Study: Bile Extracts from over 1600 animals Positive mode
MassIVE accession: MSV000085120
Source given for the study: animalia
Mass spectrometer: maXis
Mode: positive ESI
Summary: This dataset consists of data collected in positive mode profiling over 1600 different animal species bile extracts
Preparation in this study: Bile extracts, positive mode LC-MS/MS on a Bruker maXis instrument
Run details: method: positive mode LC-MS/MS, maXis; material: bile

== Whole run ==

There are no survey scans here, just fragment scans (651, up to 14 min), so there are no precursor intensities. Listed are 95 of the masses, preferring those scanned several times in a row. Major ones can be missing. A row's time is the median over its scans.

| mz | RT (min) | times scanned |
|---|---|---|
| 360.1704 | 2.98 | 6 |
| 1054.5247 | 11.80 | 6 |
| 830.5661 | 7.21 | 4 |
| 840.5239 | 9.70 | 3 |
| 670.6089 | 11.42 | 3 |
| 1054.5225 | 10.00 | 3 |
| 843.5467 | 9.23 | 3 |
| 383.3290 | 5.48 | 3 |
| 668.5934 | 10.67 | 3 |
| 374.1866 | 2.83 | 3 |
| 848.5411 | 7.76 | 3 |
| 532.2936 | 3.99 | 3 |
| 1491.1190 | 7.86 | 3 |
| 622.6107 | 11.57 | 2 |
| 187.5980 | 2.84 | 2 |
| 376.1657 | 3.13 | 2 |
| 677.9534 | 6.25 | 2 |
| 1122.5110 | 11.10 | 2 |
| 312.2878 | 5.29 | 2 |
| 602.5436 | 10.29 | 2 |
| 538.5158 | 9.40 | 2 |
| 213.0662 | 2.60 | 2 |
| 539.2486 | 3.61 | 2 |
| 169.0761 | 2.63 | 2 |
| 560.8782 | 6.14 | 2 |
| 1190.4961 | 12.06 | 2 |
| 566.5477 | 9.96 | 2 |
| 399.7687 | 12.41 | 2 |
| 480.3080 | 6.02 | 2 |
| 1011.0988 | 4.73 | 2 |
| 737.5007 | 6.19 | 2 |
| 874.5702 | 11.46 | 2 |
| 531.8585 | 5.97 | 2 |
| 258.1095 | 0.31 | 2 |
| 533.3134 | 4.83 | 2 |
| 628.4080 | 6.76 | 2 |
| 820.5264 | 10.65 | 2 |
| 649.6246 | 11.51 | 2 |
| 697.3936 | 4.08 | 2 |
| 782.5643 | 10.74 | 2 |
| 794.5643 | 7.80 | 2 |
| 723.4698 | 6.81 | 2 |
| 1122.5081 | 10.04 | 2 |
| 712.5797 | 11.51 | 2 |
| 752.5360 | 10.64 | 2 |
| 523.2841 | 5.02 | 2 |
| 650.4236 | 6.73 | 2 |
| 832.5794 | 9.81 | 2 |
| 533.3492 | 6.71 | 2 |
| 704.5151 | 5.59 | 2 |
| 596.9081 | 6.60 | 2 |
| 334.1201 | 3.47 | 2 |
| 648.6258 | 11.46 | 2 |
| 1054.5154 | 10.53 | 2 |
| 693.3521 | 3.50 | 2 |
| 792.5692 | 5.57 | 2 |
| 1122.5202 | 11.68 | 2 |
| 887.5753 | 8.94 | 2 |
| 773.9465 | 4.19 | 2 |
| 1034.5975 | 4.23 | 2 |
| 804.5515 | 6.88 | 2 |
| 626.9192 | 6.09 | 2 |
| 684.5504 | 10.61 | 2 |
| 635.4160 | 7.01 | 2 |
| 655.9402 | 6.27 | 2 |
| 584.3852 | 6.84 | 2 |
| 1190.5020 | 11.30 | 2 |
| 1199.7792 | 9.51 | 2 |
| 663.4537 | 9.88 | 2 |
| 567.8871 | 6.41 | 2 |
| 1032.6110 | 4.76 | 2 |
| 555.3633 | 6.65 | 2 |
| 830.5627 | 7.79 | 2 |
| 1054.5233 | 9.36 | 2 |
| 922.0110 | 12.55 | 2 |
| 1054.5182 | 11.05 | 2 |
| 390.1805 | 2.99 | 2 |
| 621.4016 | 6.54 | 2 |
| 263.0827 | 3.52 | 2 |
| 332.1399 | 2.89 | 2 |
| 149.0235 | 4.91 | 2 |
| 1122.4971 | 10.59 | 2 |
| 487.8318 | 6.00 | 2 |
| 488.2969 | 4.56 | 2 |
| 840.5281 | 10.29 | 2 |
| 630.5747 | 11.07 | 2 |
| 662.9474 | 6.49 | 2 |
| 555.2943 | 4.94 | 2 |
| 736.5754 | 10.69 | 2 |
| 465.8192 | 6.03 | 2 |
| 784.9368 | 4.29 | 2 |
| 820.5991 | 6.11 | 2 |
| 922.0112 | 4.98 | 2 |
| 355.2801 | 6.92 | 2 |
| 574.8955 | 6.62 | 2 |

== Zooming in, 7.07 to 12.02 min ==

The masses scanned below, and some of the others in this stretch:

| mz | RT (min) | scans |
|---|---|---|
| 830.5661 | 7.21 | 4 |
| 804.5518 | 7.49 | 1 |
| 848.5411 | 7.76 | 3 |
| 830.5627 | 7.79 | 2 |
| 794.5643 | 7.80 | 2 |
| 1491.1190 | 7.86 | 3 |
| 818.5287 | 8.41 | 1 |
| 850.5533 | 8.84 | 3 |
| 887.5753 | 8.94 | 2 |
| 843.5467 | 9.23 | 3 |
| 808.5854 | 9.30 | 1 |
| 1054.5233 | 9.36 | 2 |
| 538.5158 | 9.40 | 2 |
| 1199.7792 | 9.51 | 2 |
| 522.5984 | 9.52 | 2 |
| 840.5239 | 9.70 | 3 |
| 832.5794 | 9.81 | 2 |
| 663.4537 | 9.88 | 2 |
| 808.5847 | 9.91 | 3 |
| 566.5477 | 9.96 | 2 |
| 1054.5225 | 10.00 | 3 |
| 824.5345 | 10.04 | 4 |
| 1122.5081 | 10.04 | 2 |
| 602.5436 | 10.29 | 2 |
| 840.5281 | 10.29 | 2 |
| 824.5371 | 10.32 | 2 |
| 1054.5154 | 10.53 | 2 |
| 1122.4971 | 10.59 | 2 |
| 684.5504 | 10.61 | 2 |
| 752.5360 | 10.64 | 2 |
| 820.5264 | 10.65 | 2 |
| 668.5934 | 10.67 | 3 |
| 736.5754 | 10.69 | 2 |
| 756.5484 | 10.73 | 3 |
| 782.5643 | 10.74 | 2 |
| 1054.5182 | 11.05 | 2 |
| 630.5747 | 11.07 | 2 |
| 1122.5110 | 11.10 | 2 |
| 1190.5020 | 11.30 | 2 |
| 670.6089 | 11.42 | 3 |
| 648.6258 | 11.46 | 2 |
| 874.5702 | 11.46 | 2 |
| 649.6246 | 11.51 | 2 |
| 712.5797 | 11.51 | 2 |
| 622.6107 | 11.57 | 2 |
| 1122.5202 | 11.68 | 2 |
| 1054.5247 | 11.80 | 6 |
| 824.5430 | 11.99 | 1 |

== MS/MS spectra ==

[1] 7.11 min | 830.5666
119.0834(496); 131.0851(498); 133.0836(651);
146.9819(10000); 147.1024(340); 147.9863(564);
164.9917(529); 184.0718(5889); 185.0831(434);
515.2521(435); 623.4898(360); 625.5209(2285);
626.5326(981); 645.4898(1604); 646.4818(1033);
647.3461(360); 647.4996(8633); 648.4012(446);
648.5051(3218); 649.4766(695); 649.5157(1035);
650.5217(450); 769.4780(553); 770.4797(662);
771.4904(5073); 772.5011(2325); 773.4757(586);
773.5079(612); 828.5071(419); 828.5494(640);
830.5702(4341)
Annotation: Fragment formulas: 773.5079 C43H75NaO8P+, 771.4904 C43H73NaO8P+, 645.4898 C43H65O4+, 625.5209 C41H69O4+, 164.9917 C2H7NaO5P+, 146.9819 C2H5NaO4P+. Likely formula C46H82NO8P ([M+Na]+, ion C46H82NNaO8P+). (p = 0.72)

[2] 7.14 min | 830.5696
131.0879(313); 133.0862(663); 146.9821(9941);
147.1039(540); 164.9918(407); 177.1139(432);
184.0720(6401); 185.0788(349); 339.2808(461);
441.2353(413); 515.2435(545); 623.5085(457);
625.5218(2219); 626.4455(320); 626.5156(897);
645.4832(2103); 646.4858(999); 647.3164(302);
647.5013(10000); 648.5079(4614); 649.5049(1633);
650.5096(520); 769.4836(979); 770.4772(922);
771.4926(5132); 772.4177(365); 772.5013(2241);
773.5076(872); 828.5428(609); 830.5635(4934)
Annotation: Fragment formulas: 771.4926 C43H73NaO8P+, 625.5218 C41H69O4+, 164.9918 C2H7NaO5P+, 146.9821 C2H5NaO4P+. Lipid PC 38:5 (C46H82NO8P, [M+Na]+); chains and positions are not fixed. (p = 0.92)

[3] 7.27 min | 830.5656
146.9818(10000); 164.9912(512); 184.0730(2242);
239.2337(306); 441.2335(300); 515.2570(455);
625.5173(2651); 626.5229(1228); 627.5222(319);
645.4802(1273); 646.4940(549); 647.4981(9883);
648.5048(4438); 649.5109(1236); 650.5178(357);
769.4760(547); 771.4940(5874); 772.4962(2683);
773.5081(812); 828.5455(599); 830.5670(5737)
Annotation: Assigned product ions: 771.4940 C43H73NaO8P+, 146.9818 C2H5NaO4P+. Lipid PC 38:5 (C46H82NO8P, [M+Na]+); chains and positions are not fixed. (p = 0.93)

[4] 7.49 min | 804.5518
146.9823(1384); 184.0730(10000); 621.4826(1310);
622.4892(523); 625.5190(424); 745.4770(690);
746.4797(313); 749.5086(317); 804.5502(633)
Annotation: Assigned ions: 745.4770 C43H70O8P+, 184.0730 C5H15NO4P+. Lipid PC 38:7 (C46H78NO8P, [M+H]+); chains and positions are not fixed. (p = 0.94)

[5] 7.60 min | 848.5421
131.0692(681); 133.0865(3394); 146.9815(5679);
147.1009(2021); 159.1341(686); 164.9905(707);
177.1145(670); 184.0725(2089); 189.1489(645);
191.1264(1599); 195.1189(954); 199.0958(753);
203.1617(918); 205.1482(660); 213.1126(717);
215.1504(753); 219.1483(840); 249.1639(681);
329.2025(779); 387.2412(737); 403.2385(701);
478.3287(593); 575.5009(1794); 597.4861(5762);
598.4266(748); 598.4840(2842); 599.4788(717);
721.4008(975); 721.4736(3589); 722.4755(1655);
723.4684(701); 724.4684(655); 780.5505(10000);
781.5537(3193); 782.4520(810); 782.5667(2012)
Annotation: Tentative composition C45H80NNaO10P+. This ion alone may not settle the call. (p = 0.51)

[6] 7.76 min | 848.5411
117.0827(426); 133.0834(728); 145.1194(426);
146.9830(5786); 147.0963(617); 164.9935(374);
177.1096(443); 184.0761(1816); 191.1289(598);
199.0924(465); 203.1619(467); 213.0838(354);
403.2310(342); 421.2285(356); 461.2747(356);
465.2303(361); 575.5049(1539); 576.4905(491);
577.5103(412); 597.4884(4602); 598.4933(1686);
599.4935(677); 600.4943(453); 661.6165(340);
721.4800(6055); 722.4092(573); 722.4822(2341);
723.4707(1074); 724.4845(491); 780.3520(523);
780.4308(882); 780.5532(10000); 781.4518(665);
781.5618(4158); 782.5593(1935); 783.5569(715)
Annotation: Tentative composition C45H80NNaO10P+. This ion alone may not settle the call. (p = 0.76)

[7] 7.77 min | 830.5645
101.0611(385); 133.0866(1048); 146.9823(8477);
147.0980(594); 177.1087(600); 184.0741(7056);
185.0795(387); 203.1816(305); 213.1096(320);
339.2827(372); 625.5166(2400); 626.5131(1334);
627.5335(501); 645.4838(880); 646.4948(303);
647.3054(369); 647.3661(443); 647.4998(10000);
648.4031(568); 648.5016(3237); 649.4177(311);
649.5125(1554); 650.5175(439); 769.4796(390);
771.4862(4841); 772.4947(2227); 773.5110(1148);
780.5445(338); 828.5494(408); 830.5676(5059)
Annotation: Assigned product ions: 773.5110 C43H75NaO8P+, 771.4862 C43H73NaO8P+, 647.3661 C34H57NaO8P+. Lipid PC 38:5 (C46H82NO8P, [M+Na]+); chains and positions are not fixed. (p = 0.93)

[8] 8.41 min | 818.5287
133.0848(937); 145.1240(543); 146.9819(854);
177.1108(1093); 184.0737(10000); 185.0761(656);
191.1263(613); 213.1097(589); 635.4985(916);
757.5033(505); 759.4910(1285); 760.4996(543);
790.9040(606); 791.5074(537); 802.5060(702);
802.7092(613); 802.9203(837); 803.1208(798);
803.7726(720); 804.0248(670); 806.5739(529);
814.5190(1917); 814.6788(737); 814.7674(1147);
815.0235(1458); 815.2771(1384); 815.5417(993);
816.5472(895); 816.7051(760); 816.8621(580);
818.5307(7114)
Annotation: Peaks explained: 802.5060 C45H73NO9P+, 759.4910 C44H72O8P+. Tentative composition C46H77NO9P+. (p = 0.59)

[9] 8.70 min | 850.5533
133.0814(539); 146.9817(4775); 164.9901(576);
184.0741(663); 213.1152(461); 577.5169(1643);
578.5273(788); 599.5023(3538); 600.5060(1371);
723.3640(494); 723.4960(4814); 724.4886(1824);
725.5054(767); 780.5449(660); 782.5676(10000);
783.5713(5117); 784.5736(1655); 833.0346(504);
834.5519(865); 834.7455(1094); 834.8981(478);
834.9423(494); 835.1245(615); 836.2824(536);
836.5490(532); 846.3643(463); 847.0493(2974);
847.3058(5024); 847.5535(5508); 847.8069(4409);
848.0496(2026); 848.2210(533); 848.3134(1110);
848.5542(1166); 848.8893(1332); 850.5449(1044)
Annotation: Tentative composition C45H82NNaO10P+. This ion alone may not settle the call. (p = 0.72)

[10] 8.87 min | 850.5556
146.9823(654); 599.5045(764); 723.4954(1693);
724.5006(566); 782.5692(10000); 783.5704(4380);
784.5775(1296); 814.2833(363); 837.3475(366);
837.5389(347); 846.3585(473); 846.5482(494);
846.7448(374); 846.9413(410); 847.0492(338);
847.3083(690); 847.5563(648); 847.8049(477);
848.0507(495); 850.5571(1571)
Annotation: Tentative composition C45H82NNaO10P+. This ion alone may not settle the call. (p = 0.68)

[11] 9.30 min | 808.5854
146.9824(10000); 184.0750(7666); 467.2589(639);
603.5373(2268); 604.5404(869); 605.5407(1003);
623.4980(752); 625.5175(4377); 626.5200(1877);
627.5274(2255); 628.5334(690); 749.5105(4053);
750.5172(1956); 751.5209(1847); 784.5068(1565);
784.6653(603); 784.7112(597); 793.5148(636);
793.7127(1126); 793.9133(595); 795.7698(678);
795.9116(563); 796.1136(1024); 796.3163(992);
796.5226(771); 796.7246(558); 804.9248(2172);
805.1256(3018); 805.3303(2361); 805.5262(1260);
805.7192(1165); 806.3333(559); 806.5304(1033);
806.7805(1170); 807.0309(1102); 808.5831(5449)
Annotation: Assigned product ions: 751.5209 C43H76O8P+, 749.5105 C43H74O8P+, 603.5373 C39H71O4+, 184.0750 C12H10NO+, 146.9824 C4H4O4P+. Probably PC 38:5, C46H82NO8P, as [M+H]+. (p = 0.88)

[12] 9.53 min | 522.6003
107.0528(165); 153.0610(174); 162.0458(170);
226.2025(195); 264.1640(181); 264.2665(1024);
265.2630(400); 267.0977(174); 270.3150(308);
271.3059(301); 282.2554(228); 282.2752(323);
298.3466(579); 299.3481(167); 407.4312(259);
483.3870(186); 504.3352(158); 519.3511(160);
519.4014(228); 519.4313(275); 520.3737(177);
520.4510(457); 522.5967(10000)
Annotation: Tentative composition C36H76N+. This scan alone may not settle the call.

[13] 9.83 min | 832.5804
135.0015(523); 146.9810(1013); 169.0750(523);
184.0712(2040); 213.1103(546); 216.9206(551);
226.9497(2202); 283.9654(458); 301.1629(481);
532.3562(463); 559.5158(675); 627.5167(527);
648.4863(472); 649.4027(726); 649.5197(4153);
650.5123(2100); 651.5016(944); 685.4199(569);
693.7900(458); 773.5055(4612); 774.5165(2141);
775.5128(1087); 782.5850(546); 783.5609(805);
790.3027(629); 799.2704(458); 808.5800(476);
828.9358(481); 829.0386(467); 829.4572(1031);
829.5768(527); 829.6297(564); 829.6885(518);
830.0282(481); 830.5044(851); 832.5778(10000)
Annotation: Assigned ions: 773.5055 C43H75NaO8P+, 146.9810 C2H5NaO4P+. Tentatively the lipid PC O-38:5;O (C46H84NO8P, [M+Na]+). (p = 0.59)

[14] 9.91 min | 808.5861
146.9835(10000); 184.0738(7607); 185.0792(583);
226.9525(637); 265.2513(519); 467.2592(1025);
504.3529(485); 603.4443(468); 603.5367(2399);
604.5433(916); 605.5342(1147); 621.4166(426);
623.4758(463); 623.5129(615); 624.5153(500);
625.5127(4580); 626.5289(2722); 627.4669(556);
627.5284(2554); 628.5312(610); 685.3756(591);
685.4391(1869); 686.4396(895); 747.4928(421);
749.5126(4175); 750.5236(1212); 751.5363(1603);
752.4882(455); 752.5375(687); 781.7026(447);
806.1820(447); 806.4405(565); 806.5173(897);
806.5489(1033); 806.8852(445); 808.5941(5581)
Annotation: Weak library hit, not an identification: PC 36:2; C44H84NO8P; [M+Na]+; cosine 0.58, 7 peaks. No formula scored well. Neutral losses: C3H9N to 749.5126.

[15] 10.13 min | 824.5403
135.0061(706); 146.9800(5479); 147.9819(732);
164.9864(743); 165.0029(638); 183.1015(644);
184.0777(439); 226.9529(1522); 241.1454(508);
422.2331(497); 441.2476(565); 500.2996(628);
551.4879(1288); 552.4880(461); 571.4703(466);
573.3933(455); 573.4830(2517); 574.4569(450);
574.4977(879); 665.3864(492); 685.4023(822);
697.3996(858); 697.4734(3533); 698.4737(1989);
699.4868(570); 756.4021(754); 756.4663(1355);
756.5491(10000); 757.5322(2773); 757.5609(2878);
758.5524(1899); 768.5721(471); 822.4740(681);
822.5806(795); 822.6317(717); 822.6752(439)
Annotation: Tentative composition C45H79NO10P+. This scan alone may not settle the call. (p = 0.65)

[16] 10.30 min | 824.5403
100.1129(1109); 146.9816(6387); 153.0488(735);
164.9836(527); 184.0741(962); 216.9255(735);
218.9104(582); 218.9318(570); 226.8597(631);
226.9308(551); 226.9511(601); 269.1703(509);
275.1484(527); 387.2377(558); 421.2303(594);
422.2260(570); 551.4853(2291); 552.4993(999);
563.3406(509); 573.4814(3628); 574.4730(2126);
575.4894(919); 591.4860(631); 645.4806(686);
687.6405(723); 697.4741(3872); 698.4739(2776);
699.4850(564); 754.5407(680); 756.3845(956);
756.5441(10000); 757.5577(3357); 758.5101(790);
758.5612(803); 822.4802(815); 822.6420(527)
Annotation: Tentative composition C45H79NO10P+. This scan alone may not settle the call.

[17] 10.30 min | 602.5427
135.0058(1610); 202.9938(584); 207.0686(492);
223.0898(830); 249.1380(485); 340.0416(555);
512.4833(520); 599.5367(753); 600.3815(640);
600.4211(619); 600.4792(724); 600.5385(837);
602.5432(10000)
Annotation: Tentative composition C37H73NNaO3+. This ion alone may not settle the call.

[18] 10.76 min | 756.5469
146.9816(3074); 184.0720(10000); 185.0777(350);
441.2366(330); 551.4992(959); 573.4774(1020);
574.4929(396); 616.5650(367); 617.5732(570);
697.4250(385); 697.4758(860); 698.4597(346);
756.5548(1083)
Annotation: Likely formula C42H78NO8P ([M+H]+, ion C42H79NO8P+). This scan alone may not settle the call. (p = 0.78)

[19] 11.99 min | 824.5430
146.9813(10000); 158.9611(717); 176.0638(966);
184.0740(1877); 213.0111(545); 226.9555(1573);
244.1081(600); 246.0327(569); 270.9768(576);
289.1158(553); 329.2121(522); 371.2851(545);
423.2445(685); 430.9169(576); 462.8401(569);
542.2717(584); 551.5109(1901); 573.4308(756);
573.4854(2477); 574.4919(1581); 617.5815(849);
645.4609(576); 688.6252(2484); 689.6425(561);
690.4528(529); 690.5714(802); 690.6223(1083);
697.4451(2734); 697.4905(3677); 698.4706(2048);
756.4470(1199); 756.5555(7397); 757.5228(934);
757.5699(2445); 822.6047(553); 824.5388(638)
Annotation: Peaks explained: 697.4451 C38H66O9P+, 573.4854 C37H65O4+. Tentative composition C45H79NO10P+. (p = 0.54)

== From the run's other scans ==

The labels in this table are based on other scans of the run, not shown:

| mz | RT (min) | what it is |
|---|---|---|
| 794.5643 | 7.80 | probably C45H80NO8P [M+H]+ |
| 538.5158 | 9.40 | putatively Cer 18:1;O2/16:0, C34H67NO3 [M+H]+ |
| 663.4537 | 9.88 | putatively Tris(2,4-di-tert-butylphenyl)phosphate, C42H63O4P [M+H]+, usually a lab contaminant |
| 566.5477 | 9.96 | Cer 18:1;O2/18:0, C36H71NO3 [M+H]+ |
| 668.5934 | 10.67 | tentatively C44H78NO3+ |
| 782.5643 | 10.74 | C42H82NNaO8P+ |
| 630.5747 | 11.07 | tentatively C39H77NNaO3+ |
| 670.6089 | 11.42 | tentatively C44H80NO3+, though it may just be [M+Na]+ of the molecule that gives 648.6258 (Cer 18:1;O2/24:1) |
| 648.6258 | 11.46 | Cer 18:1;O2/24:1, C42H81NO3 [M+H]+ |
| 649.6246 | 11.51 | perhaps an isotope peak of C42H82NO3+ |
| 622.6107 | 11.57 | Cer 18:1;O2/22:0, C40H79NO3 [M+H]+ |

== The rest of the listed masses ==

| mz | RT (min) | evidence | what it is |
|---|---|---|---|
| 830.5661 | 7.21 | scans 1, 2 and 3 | PC 38:5, C46H82NO8P [M+Na]+ |
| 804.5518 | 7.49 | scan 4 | PC 38:7, C46H78NO8P [M+H]+ |
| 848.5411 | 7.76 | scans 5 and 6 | tentatively C45H80NNaO10P+ |
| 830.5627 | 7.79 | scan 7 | PC 38:5, C46H82NO8P [M+Na]+ |
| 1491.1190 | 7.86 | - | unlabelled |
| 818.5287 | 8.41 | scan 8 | tentatively C46H77NO9P+ |
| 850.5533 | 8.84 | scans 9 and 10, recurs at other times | tentatively C45H82NNaO10P+ (perhaps background, or a peak's tail) |
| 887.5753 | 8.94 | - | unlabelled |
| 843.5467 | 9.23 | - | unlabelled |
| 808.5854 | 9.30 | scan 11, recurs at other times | likely PC 38:5, C46H82NO8P [M+H]+ (perhaps background, or a peak's tail) |
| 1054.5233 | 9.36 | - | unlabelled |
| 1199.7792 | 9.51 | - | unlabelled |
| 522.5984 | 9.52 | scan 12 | tentatively C36H76N+ |
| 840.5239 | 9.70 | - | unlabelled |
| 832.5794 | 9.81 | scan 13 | tentatively PC O-38:5;O, C46H84NO8P [M+Na]+ |
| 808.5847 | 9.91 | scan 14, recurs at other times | unlabelled (perhaps background, or a peak's tail) |
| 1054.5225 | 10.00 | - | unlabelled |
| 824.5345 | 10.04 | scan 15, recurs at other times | tentatively C45H79NO10P+ (perhaps background, or a peak's tail) |
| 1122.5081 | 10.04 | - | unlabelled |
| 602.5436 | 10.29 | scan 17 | tentatively C37H73NNaO3+ |
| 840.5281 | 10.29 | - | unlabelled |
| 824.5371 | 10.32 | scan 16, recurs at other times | tentatively C45H79NO10P+ (perhaps background, or a peak's tail) |
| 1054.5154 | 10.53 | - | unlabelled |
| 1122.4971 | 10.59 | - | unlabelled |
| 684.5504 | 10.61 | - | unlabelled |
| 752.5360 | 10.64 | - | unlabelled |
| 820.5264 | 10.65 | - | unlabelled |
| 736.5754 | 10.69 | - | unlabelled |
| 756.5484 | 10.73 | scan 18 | probably C42H78NO8P [M+H]+ |
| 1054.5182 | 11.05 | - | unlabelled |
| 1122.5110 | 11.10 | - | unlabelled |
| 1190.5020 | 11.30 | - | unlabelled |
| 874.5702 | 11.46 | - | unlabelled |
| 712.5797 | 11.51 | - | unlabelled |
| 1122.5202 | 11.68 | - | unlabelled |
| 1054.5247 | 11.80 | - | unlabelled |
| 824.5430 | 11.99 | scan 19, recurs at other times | tentatively C45H79NO10P+ (perhaps background, or a peak's tail) |